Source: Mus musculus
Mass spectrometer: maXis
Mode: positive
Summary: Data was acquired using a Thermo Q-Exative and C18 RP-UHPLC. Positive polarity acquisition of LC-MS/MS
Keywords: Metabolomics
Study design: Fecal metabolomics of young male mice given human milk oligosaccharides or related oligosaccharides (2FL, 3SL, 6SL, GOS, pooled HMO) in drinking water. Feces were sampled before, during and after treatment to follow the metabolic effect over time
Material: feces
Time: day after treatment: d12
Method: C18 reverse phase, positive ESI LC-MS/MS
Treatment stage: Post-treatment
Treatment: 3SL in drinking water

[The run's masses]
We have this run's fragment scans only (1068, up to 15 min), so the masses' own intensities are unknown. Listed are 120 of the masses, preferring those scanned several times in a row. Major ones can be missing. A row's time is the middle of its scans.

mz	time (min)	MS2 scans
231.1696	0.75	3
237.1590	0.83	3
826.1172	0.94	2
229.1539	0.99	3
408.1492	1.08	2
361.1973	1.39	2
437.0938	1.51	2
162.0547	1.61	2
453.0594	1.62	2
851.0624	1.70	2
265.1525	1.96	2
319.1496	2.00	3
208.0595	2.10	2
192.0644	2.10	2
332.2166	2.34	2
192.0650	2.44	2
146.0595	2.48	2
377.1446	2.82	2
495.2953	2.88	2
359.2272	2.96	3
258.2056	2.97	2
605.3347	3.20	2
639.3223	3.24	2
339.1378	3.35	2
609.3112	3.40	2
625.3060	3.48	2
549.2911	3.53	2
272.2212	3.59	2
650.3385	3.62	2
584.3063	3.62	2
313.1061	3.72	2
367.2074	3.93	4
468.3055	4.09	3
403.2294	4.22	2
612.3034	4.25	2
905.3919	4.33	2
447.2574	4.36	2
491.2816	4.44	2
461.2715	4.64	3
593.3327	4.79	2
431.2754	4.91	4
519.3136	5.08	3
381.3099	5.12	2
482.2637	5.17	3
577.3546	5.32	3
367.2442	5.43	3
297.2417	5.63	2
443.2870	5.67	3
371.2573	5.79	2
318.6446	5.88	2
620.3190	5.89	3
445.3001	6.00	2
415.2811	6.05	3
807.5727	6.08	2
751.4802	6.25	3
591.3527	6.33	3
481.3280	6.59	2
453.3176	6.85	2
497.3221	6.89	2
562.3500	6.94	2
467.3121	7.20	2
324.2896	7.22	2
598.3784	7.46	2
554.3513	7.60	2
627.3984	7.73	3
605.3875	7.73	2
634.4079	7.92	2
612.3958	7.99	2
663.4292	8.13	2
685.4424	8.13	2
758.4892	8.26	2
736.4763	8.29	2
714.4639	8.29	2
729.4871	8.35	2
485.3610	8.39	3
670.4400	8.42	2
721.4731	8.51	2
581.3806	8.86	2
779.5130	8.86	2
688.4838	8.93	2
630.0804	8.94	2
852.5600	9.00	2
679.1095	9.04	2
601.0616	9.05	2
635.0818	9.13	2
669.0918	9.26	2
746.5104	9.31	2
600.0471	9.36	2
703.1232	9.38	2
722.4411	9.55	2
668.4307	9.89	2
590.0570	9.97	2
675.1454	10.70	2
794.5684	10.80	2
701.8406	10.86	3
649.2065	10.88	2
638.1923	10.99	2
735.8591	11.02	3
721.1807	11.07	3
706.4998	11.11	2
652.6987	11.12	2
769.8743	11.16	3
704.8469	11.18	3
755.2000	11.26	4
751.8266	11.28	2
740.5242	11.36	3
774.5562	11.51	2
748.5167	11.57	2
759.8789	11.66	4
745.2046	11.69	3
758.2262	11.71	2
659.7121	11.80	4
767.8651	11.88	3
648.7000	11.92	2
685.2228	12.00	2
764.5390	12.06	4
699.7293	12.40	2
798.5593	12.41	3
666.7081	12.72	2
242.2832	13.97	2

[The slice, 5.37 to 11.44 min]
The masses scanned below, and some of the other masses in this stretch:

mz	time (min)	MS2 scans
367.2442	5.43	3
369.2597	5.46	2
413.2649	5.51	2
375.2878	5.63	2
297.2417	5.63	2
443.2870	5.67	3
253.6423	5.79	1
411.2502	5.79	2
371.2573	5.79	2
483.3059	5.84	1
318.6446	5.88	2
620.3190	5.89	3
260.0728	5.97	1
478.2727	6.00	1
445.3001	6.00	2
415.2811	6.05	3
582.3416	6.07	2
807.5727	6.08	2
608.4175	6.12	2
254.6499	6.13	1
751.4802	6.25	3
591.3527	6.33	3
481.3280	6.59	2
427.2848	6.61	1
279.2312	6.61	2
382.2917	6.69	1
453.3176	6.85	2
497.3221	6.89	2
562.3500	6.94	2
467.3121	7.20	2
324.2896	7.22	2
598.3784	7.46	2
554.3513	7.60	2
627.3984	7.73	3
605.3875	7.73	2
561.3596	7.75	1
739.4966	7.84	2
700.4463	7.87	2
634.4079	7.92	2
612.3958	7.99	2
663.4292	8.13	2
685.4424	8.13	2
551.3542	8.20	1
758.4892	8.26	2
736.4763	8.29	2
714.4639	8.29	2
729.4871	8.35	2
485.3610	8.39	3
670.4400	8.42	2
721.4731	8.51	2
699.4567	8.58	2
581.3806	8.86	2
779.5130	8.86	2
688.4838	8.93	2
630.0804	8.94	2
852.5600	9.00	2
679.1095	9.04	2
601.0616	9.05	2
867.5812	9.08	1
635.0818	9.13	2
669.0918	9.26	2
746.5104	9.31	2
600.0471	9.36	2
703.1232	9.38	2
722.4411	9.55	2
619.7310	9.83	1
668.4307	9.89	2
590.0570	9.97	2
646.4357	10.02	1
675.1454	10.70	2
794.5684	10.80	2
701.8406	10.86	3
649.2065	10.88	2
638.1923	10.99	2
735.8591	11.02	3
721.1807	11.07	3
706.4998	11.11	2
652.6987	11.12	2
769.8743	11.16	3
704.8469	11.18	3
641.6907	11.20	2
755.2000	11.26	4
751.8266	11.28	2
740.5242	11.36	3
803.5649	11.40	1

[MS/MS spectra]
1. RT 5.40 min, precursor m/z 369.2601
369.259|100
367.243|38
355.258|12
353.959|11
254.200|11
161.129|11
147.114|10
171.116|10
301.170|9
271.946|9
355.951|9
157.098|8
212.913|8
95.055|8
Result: The ion is C19H38NaO5+. Another ion of the same compound would help confirm this.

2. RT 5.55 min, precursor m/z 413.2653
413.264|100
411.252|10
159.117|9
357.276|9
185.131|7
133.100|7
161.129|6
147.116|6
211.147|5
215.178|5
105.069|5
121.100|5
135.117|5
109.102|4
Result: C24H38NaO4+; most likely C24H38O4 as [M+Na]+. No structure assigned. Confidence 0.85.
Annotated peaks: m/z 105.069 C8H9+; m/z 121.100 C9H13+; m/z 133.100 C10H13+; m/z 135.117 C10H15+; m/z 147.116 C11H15+; m/z 159.117 C12H15+; m/z 413.264 precursor
Possible structures for C24H38O4 [M+Na]+ (probability): Apocholic acid, CC(CCC(=O)O)C1CCC2=C3CCC4CC(O)CCC4(C)C3CC(O)C21C 47%; not listed 53%

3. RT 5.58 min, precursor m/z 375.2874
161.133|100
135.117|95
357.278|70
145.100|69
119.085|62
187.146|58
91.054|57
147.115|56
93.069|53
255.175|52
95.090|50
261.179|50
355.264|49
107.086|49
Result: Ion formula probably C24H39O3+. Confidence 0.84.
Annotated peaks: m/z 91.054 C7H7+; m/z 93.069 C7H9+; m/z 107.086 C8H11+; m/z 119.085 C9H11+; m/z 135.117 C10H15+; m/z 145.100 C11H13+; m/z 147.115 C11H15+; m/z 161.133 C12H17+; m/z 187.146 C14H19+ (C10H20O3 lost); m/z 357.278 C24H37O2+ (H2O lost)

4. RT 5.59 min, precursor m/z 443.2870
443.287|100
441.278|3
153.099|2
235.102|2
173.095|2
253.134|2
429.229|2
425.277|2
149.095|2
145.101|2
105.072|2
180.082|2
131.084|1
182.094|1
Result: Ion formula probably C24H40N2NaO4+. This scan alone may not settle the call. Confidence 0.74.
Annotated peaks: m/z 145.101 C11H13+; m/z 149.095 C10H13O+; m/z 153.099 C6H14N2NaO+; m/z 173.095 C12H13O+; m/z 182.094 C11H13NNa+; m/z 425.277 C24H38N2NaO3+ (H2O lost); m/z 443.287 precursor

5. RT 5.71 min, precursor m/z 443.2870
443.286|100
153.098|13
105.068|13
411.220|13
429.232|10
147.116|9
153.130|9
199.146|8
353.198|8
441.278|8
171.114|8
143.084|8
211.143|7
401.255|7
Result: Ion formula probably C24H40N2NaO4+. This scan alone may not settle the call. Confidence 0.76.
Annotated peaks: m/z 147.116 C11H15+; m/z 443.286 precursor

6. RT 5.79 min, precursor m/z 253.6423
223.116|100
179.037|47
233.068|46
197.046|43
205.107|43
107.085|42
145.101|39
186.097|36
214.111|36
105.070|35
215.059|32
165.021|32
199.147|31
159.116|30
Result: No confident match or formula.

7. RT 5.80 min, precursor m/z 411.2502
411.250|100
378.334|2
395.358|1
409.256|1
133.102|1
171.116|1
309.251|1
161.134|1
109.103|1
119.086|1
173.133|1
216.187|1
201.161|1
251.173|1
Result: The ion is C24H36NaO4+. This scan alone may not settle the call.

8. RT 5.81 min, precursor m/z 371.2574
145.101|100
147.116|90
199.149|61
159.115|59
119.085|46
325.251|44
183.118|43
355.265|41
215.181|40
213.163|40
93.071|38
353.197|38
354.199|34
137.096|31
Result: [M+H-H2O]+ of C24H36O4; best candidate, uncertain: 3,12-Diketocholanic acid, CC(CCC(=O)O)C1CCC2C3CCC4CC(=O)CCC4(C)C3CC(=O)C12C. Confidence 0.66. Likely class: Steroids and steroid derivatives.
Annotated peaks: m/z 119.085 C9H11+; m/z 137.096 C9H13O+; m/z 145.101 C11H13+; m/z 147.116 C11H15+; m/z 183.118 C14H15+ (C10H20O3 lost); m/z 199.149 C15H19+ (C9H16O3 lost); m/z 213.163 C16H21+ (C8H14O3 lost); m/z 325.251 C23H33O+ (CH2O2 lost)
Possible structures for C24H36O4 [M+H-H2O]+ (probability): 3,12-Diketocholanic acid, CC(CCC(=O)O)C1CCC2C3CCC4CC(=O)CCC4(C)C3CC(=O)C12C 66%; not listed 34%

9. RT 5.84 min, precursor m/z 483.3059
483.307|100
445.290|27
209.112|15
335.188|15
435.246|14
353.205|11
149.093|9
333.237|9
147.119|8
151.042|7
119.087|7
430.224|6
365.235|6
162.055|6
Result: Unknown.

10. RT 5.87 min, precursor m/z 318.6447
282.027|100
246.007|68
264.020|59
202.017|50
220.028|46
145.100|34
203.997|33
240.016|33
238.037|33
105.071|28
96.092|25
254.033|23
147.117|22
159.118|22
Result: No confident match or formula.

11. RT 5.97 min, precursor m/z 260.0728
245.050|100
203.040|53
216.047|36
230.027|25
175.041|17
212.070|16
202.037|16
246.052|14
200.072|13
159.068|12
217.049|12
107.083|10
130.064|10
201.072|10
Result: C14H14NO2S+; most likely C14H13NO2S as [M+H]+. No structure assigned. Confidence 0.82.
Annotated peaks: m/z 130.064 C9H8N+ (C5H6O2S lost); m/z 200.072 C12H10NO2+ (C2H4S lost); m/z 201.072 C13H13S+ (CHNO2 lost); m/z 212.070 C13H10NO2+ (CH4S lost); m/z 216.047 C12H10NOS+ (C2H4O lost); m/z 230.027 C12H8NO2S+ (C2H6 lost)

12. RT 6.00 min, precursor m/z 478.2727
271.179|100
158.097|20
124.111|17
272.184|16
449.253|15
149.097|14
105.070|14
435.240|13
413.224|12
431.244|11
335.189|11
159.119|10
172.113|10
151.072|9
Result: By mass alone: 172.113 C12H14N+, 158.097 C11H12N+, 149.097 C10H13O+, 105.070 C8H9+. Tentative formulas, best first: C25H40N3O4S+ 0.09.

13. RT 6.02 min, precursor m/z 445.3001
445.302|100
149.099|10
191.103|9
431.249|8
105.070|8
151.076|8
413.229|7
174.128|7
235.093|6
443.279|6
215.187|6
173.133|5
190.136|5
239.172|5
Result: Ion formula probably C21H41N4O6+. The call may need more than this one scan. Confidence 0.65.
Annotated peaks: m/z 105.070 C8H9+; m/z 151.076 C9H11O2+; m/z 173.133 C13H17+; m/z 174.128 C12H16N+; m/z 191.103 C7H15N2O4+; m/z 215.187 C10H23N4O+; m/z 235.093 C8H15N2O6+; m/z 239.172 C8H23N4O4+; m/z 445.302 precursor

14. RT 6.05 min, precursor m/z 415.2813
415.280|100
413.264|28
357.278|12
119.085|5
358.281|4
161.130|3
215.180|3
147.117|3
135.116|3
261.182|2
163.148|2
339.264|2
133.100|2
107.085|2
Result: The ion is C24H40NaO4+.

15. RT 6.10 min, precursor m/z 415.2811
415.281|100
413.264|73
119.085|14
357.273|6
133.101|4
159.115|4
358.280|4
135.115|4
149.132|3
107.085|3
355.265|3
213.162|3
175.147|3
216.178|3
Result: The ion is C24H40NaO4+.

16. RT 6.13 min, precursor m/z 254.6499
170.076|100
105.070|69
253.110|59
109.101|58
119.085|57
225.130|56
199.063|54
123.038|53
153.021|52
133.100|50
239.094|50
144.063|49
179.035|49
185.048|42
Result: No confident match or formula.

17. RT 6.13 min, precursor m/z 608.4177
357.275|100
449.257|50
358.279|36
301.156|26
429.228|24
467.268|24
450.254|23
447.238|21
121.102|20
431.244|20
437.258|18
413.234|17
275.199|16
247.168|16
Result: By mass alone: 121.102 C9H13+.

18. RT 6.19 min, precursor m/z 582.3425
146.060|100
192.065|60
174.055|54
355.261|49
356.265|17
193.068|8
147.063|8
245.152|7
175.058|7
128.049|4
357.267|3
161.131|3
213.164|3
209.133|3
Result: C34H48NO7+; most likely C34H47NO7 as [M+H]+. No structure assigned. Confidence 0.91. Likely class: Steroids and steroid derivatives. This scan alone may not settle the call.
Annotated peaks: m/z 146.060 C9H8NO+; m/z 174.055 C10H8NO2+; m/z 192.065 C10H10NO3+; m/z 245.152 C16H21O2+; m/z 355.261 C24H35O2+
Possible structures for C34H47NO7 [M+H]+ (probability): CC(CCC(=O)O)C1CCC2C3C(O)CC4CC(OC(=O)CC5C(=O)Nc6ccccc65)CCC4(C)C3CC(O)C12C (in silico) 15%; not listed 85%

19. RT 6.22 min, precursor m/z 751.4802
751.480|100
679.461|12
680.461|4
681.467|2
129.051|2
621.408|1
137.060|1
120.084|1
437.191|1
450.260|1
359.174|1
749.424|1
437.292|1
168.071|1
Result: Ion formula probably C36H72NaO14+. Another ion of the same compound would help confirm this. Confidence 0.77.
Annotated peaks: m/z 129.051 C4H10NaO3+; m/z 137.060 C8H9O2+; m/z 751.480 precursor

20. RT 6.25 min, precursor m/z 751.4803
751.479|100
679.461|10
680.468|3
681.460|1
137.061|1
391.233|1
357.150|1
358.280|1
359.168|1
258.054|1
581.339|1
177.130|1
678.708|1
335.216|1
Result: Ion formula probably C36H72NaO14+. Another ion of the same compound would help confirm this. Confidence 0.73.
Annotated peaks: m/z 137.061 C8H9O2+; m/z 391.233 C19H35O8+; m/z 751.479 precursor

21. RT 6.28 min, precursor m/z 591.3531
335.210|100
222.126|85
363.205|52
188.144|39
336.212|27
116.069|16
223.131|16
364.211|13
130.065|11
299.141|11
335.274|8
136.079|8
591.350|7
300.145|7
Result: Ion formula probably C34H47N4O5+. Confidence 0.63.
Annotated peaks: m/z 130.065 C9H8N+; m/z 188.144 C13H18N+; m/z 222.126 C16H16N+; m/z 335.210 C22H27N2O+; m/z 335.274 C25H35+; m/z 591.350 precursor

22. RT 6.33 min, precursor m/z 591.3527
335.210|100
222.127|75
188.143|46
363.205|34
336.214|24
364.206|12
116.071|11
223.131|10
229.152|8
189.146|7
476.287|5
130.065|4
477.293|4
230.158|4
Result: Ion formula probably C34H47N4O5+. Confidence 0.63.
Annotated peaks: m/z 116.071 C5H10NO2+; m/z 130.065 C9H8N+; m/z 188.143 C13H18N+; m/z 222.127 C16H16N+; m/z 229.152 C11H21N2O3+; m/z 335.210 C22H27N2O+; m/z 476.287 C29H38N3O3+ (C5H9NO2 lost)

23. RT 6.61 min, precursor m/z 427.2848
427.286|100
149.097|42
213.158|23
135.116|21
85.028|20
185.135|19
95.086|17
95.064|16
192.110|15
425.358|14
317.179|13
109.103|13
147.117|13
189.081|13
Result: By mass alone: 147.117 C11H15+, 95.086 C7H11+, 85.028 C4H5O2+.

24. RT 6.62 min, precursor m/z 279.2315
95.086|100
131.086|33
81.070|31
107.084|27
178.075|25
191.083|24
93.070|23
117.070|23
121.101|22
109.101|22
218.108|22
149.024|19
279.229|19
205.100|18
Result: The ion is C18H31O2+.

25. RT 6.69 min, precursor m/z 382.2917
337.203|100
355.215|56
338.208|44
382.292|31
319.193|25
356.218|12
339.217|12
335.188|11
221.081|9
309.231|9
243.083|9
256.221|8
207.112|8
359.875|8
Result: Ion formula probably C20H41NNaO4+. Another ion of the same compound would help confirm this. Much of the strong signal is not assigned to this ion.

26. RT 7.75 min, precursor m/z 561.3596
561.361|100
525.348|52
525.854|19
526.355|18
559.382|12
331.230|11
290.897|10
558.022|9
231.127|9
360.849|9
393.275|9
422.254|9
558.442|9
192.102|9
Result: No annotation.

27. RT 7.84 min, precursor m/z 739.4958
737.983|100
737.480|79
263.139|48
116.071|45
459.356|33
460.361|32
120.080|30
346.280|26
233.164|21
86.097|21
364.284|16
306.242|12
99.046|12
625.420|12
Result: By mass alone: 116.071 C5H10NO2+, 86.097 C5H12N+. Possible markers: 86.097 (leucine or isoleucine immonium).

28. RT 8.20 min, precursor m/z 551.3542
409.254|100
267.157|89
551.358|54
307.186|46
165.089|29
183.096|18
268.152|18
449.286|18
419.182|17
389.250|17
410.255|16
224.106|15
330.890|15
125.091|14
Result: C29H52NaO8+; most likely C29H52O8 as [M+Na]+. No structure assigned. This scan alone may not settle the call. Confidence 0.91.
Annotated peaks: m/z 165.089 C8H14NaO2+; m/z 307.186 C16H28NaO4+; m/z 409.254 C21H38NaO6+ (C8H14O2 lost); m/z 551.358 precursor

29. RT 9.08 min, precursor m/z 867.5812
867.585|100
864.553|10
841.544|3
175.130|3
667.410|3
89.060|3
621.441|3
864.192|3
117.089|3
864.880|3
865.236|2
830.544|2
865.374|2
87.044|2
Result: By mass alone: 89.060 C4H9O2+, 87.044 C4H7O2+. Possible markers: 89.060 (polyethylene glycol unit).

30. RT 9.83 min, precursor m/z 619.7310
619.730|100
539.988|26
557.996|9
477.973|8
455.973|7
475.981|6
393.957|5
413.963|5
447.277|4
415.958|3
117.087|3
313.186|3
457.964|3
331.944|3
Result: Reads as inorganic or metal-containing ion. This scan alone may not settle the call. Confidence 0.71.

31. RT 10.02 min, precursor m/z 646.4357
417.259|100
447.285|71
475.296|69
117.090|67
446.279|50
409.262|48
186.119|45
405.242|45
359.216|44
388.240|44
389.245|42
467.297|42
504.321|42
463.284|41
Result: No confident match or formula.

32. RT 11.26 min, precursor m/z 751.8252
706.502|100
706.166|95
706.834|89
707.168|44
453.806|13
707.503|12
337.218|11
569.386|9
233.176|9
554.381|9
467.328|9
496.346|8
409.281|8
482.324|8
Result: No confident match or formula.

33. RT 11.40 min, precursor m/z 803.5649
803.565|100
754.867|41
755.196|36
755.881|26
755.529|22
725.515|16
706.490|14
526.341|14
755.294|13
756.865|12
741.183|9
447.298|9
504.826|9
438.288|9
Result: Neutral losses: C6H6 to 725.515.

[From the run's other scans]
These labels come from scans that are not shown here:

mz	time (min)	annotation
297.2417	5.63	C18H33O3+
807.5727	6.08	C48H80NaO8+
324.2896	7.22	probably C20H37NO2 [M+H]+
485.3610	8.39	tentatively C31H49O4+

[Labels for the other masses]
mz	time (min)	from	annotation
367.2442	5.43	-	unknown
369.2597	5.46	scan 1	probably C19H38NaO5+
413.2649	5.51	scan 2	probably C24H38O4 [M+Na]+
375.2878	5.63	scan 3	tentatively C24H39O3+
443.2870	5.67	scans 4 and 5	tentatively C24H40N2NaO4+
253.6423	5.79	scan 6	unknown
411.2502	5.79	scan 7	probably C24H36NaO4+
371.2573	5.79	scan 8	tentatively 3,12-Diketocholanic acid, C24H36O4 [M+H-H2O]+
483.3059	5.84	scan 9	unknown
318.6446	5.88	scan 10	unknown
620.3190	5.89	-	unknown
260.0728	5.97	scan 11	probably C14H13NO2S [M+H]+
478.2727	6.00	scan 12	unknown
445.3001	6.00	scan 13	tentatively C21H41N4O6+
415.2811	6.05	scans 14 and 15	probably C24H40NaO4+
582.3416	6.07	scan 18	probably C34H47NO7 [M+H]+
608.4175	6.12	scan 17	unknown
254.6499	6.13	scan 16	unknown
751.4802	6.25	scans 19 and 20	tentatively C36H72NaO14+
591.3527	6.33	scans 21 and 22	tentatively C34H47N4O5+
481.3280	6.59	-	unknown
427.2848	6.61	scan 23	unknown
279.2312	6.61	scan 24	probably C18H31O2+
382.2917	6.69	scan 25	tentatively C20H41NNaO4+ (the spectrum may be mixed)
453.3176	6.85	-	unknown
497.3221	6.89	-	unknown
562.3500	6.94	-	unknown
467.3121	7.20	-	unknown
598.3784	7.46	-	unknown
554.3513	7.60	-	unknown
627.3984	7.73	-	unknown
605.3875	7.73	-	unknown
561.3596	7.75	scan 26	unknown
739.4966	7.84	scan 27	unknown
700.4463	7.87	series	probably a PEG-type polymer or detergent, in a series 44.026 Da apart in neutral mass
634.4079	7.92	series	probably a PEG-type polymer or detergent, in a series 44.026 Da apart in neutral mass
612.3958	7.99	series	probably a PEG-type polymer or detergent, in a series 44.026 Da apart in neutral mass
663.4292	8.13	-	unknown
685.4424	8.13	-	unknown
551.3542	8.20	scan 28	probably C29H52O8 [M+Na]+
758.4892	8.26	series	probably a PEG-type polymer or detergent, in a series 44.026 Da apart in neutral mass
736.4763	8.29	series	probably a PEG-type polymer or detergent, in a series 44.026 Da apart in neutral mass
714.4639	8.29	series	probably a PEG-type polymer or detergent, in a series 44.026 Da apart in neutral mass
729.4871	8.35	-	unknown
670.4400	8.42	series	probably a PEG-type polymer or detergent, in a series 44.026 Da apart in neutral mass
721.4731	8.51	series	probably a PEG-type polymer or detergent, in a series 44.026 Da apart in neutral mass
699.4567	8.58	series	probably a PEG-type polymer or detergent, in a series 44.026 Da apart in neutral mass
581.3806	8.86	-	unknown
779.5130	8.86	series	probably a PEG-type polymer or detergent, in a series 44.026 Da apart in neutral mass
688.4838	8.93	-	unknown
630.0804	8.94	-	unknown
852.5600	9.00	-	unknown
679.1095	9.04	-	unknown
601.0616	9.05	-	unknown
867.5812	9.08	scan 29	unknown
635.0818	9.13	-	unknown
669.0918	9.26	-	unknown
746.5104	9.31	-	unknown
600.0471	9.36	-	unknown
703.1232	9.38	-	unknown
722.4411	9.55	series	probably a PEG-type polymer or detergent, in a series 44.026 Da apart in neutral mass
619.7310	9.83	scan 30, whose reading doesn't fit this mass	unknown
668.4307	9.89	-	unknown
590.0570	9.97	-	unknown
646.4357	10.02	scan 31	unknown
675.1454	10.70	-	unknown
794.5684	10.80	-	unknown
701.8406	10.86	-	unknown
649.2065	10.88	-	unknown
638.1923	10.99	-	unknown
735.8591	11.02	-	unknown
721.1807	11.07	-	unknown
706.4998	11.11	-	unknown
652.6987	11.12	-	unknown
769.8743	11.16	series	probably a PEG-type polymer or detergent, in a series 44.026 Da apart in neutral mass
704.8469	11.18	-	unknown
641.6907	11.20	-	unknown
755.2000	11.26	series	probably a PEG-type polymer or detergent, in a series 44.026 Da apart in neutral mass
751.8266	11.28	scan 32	unknown
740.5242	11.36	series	probably a PEG-type polymer or detergent, in a series 44.026 Da apart in neutral mass
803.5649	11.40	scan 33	unknown